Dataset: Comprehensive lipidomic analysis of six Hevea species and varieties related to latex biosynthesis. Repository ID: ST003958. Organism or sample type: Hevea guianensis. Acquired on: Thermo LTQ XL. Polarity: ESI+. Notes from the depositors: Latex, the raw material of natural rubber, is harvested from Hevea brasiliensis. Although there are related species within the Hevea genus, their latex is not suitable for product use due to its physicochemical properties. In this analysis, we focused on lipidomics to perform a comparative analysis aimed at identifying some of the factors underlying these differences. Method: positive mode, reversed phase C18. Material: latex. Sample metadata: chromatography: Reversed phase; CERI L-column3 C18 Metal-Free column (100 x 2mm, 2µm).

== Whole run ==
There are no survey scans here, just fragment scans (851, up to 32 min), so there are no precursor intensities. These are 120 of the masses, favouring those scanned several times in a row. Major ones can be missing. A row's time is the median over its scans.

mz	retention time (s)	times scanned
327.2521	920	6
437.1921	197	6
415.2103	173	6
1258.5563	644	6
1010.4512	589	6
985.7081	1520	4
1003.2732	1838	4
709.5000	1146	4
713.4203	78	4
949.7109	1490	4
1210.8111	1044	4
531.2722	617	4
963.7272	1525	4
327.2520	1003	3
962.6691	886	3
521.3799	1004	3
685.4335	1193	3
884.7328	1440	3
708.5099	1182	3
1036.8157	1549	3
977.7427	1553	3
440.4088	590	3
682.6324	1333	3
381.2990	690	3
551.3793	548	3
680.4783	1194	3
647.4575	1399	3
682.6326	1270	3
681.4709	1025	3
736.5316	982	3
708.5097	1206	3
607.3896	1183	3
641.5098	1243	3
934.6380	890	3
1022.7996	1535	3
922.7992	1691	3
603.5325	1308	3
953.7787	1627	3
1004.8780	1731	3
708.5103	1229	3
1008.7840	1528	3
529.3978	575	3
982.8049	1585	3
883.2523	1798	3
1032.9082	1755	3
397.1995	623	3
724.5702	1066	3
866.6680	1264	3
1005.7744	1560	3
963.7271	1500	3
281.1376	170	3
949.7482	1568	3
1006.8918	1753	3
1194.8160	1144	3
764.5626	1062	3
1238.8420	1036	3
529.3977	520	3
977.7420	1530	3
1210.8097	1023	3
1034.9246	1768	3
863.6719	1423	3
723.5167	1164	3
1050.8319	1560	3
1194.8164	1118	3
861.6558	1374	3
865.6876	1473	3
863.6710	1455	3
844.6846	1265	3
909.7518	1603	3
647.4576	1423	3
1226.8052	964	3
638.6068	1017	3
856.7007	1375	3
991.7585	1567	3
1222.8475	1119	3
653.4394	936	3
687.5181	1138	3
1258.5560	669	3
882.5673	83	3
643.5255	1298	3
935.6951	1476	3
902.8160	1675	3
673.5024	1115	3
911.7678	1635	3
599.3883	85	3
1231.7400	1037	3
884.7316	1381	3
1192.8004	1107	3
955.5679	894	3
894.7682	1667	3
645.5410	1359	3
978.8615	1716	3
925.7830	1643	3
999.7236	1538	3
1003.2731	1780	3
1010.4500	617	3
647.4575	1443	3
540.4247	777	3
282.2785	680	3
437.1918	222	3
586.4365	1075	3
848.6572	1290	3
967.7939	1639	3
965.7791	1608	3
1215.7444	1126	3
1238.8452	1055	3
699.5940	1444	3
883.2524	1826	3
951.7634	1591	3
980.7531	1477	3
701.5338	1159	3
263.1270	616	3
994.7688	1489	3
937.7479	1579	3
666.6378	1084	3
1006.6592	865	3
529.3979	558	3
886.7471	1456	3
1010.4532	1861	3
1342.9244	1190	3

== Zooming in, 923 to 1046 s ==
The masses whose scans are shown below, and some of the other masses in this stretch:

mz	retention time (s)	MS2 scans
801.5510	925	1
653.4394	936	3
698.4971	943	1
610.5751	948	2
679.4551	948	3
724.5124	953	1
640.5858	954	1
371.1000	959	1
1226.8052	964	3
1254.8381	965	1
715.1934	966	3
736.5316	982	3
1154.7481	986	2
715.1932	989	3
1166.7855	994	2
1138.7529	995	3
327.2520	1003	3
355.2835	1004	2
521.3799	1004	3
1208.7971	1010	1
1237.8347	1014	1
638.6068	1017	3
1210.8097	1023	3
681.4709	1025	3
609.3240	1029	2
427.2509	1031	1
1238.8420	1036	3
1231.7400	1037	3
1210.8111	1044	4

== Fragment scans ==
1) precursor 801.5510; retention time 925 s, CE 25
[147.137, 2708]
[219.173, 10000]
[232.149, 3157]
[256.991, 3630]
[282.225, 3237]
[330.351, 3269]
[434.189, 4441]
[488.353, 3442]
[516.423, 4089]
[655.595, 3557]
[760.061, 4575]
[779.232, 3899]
[M+NH4]+ of C48H69N3O6; best candidate, uncertain: Irganox 3114, CC(C)(C)c1cc(Cn2c(=O)n(Cc3cc(C(C)(C)C)c(O)c(C(C)(C)C)c3)c(=O)n(Cc3cc(C(C)(C)C)c(O)c(C(C)(C)C)c3)c2=O)cc(C(C)(C)C)c1O. Much of the strong signal is not assigned to this ion.

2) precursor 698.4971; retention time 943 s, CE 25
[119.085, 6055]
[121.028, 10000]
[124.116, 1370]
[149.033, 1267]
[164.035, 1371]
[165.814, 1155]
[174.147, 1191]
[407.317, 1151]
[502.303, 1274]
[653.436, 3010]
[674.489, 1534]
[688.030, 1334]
Losses from the precursor: C2H7N to 653.436. No confident formula. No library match.

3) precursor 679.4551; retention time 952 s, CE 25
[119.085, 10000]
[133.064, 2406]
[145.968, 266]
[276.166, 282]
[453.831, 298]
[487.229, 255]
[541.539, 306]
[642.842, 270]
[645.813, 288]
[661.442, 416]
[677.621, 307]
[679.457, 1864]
Tentative formulas, best first: C42H63O7+ 0.85. If right, neutral C42H62O7, [M+H]+. Under C42H63O7+: assigned ions: 661.442 C42H61O6+, 133.064 C9H9O+, 119.085 C9H11+. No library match.

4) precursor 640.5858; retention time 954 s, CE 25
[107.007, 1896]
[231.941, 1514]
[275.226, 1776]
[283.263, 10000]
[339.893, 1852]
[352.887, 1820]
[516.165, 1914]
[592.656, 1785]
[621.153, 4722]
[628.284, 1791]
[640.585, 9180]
Ion formula probably C39H78NO5+.

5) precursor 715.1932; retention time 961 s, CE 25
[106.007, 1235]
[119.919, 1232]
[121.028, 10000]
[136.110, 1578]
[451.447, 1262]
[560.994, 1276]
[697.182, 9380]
Tentative formulas, best first: C46H32FO5S+ 0.08. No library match.

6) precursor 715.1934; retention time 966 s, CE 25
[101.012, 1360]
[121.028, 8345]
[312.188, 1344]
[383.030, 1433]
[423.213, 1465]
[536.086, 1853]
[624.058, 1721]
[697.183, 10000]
Tentative formulas, best first: C28H40KN2O17+ 0.26. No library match.

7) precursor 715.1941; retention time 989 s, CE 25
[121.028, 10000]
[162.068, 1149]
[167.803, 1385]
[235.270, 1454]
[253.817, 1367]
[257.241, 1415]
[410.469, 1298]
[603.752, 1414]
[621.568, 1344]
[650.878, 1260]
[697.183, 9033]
Losses from the precursor: H2O to 697.183. Tentative formulas, best first: C45H31O9+ 0.24. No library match.

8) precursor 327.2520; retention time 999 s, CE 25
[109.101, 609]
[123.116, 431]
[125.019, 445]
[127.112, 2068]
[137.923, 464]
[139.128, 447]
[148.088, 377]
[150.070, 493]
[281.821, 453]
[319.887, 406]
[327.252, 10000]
Ion formula probably C19H35O4+.
Peaks: 109.101: C8H13+; 123.116: C9H15+; 127.112: C8H15O+; 148.088: C10H12O+•; 327.252: C19H35O4+ (precursor)

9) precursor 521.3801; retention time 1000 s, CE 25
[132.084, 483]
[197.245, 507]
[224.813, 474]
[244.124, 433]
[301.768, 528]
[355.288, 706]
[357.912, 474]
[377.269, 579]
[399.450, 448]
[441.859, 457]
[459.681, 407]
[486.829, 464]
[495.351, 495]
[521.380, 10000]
Ion formula probably C29H54NaO6+. This scan alone may not settle the call.

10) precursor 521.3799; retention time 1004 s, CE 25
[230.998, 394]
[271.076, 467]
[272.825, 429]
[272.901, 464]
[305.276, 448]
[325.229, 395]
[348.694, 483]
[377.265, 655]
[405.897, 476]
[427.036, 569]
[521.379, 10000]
Ion formula probably C29H54NaO6+. This scan alone may not settle the call.

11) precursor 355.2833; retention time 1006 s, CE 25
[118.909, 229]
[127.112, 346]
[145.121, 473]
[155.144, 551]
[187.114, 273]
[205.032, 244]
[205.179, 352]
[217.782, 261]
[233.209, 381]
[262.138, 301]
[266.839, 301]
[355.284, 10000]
Ion formula probably C21H39O4+.

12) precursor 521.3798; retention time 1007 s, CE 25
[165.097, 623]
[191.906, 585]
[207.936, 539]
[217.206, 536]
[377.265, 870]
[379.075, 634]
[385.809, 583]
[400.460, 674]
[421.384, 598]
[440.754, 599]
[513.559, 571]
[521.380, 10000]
Ion formula probably C29H54NaO6+. This scan alone may not settle the call.

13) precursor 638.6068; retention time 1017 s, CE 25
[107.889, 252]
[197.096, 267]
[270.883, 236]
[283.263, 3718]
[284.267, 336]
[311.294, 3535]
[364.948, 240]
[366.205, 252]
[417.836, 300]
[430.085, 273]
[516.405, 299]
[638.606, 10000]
Ion formula C40H80NO4+; adduct and structure open. This scan alone may not settle the call.
Peaks: 283.263: C18H35O2+; 311.294: C20H39O2+; 638.606: C40H80NO4+ (precursor)

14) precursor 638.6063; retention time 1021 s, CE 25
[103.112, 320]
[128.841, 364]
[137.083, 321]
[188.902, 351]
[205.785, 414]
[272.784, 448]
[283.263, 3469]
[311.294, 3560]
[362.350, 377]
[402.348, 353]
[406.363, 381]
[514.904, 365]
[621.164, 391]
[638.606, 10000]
Ion formula probably C40H80NO4+. This scan alone may not settle the call.

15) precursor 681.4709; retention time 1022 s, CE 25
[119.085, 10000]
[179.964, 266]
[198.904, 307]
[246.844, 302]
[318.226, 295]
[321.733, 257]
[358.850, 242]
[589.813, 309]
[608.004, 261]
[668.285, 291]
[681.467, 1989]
Tentative formulas, best first: C42H65O7+ 0.18. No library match.

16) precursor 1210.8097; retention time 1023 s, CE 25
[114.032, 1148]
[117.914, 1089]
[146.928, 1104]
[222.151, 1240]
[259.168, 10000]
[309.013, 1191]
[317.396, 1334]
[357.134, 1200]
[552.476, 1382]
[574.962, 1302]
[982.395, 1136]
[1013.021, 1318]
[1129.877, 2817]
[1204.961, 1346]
Ion formula probably C61H109N11NaO12+. This scan alone may not settle the call.

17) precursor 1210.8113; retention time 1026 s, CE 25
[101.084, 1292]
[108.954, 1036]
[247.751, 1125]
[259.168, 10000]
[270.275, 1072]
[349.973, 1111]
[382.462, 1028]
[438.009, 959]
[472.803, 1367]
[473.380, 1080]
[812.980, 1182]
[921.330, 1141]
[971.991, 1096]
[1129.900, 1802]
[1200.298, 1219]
Ion formula probably C61H109N11NaO12+.

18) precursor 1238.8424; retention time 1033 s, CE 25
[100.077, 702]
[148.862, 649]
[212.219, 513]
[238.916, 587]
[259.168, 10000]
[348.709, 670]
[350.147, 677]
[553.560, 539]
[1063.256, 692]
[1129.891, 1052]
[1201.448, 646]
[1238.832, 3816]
Ion formula probably C63H113N11NaO12+.
Peaks: 259.168: C17H23O2+; 1238.832: C63H113N11NaO12+ (precursor)
Chance of each structure for C63H113N11O12 [M+Na]+: 44% Alisporivir, CC=CCC(C)C(O)C1C(=O)NC(CC)C(=O)N(C)C(C)C(=O)N(CC)C(C(C)C)C(=O)NC(C(C)C)C(=O)N(C)C(CC(C)C)C(=O)NC(C)C(=O)NC(C)C(=O)N(C)C(CC(C)C)C(=O)N(C)C(CC(C)C)C(=O)N(C)C(C(C)C)C(=O)N1C; 4% CC=CCC(C)C(O)C1C(=O)NC(CC)C(=O)N(C)C(C)C(=O)N(C)C(CC(C)C)C(=O)NC(C(C)C)C(=O)N(C)C(CC(C)C)C(=O)NC(C)C(=O)NC(C)C(=O)N(C)C(CC(C)C)C(=O)N(C)C(CC(C)C)C(=O)N(C)C(C(C)C)C(=O)N1C; 52% something else

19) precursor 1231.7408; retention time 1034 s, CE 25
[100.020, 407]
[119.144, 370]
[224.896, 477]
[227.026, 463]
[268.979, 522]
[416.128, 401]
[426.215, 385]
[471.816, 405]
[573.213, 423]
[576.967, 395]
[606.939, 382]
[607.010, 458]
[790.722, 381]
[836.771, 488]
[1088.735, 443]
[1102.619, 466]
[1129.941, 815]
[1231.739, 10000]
Ion formula probably C61H105KN10NaO12+. Another ion of the same compound would help confirm this.

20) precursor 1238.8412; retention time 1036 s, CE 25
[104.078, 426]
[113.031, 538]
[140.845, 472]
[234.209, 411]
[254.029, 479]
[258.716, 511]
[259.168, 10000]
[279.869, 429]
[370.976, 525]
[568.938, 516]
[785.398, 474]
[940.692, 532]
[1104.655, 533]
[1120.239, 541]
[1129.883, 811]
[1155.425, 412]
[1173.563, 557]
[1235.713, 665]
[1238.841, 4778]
Ion formula probably C63H113N11NaO12+. This scan alone may not settle the call.
Peaks: 113.031: C2H6N2NaO2+; 259.168: C17H23O2+; 1238.841: C63H113N11NaO12+ (precursor)
Chance of each structure for C63H113N11O12 [M+Na]+: 26% Alisporivir, CC=CCC(C)C(O)C1C(=O)NC(CC)C(=O)N(C)C(C)C(=O)N(CC)C(C(C)C)C(=O)NC(C(C)C)C(=O)N(C)C(CC(C)C)C(=O)NC(C)C(=O)NC(C)C(=O)N(C)C(CC(C)C)C(=O)N(C)C(CC(C)C)C(=O)N(C)C(C(C)C)C(=O)N1C; 74% something else

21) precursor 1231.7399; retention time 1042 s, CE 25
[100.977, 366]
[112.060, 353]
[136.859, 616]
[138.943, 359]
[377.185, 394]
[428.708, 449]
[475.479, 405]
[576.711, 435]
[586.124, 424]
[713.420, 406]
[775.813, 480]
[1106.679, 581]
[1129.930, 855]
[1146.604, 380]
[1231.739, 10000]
Ion formula probably C61H105KN10NaO12+. Another ion of the same compound would help confirm this.

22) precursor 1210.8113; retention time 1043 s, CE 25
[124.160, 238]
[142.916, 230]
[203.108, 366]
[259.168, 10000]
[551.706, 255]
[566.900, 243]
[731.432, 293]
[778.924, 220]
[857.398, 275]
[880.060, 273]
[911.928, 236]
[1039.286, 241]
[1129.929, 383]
Ion formula probably C61H109N11NaO12+. This scan alone may not settle the call.
Peaks: 259.168: C17H23O2+
Chance of each structure for C61H109N11O12 [M+Na]+: 14% Cyclosporin B, CC=CCC(C)C(O)C1C(=O)NC(C)C(=O)N(C)CC(=O)N(C)C(CC(C)C)C(=O)NC(C(C)C)C(=O)N(C)C(CC(C)C)C(=O)NC(C)C(=O)NC(C)C(=O)N(C)C(CC(C)C)C(=O)N(C)C(CC(C)C)C(=O)N(C)C(C(C)C)C(=O)N1C; 5% Cyclosporin E, CC=CCC(C)C(O)C1C(=O)NC(CC)C(=O)N(C)CC(=O)N(C)C(CC(C)C)C(=O)NC(C(C)C)C(=O)N(C)C(CC(C)C)C(=O)NC(C)C(=O)NC(C)C(=O)N(C)C(CC(C)C)C(=O)N(C)C(CC(C)C)C(=O)NC(C(C)C)C(=O)N1C; 3% cyclosporin A metabolite M21, CC=CCC(C)C(O)C1C(=O)NC(CC)C(=O)N(C)CC(=O)NC(CC(C)C)C(=O)NC(C(C)C)C(=O)N(C)C(CC(C)C)C(=O)NC(C)C(=O)NC(C)C(=O)N(C)C(CC(C)C)C(=O)N(C)C(CC(C)C)C(=O)N(C)C(C(C)C)C(=O)N1C; 78% something else

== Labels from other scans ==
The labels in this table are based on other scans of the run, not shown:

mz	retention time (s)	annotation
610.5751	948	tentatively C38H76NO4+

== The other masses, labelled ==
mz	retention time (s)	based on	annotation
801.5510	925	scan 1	tentatively Irganox 3114, C48H69N3O6 [M+NH4]+ (the spectrum may be mixed), usually a lab contaminant
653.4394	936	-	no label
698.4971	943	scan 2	no label
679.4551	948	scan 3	no label
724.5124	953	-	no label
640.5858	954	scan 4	tentatively C39H78NO5+
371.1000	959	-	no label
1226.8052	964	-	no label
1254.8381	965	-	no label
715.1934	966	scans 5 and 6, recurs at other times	no label (perhaps background, or a peak's tail)
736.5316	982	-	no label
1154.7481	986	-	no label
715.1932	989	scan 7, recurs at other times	no label (perhaps background, or a peak's tail)
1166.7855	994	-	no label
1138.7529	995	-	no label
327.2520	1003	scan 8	tentatively C19H35O4+
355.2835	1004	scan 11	tentatively C21H39O4+
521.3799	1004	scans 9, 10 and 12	tentatively C29H54NaO6+
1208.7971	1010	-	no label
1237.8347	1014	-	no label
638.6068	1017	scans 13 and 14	probably C40H80NO4+
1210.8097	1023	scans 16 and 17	tentatively C61H109N11NaO12+
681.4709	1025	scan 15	no label
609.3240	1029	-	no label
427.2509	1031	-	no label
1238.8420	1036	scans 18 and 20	tentatively C63H113N11NaO12+
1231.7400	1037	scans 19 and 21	tentatively C61H105KN10NaO12+
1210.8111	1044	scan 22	tentatively C61H109N11NaO12+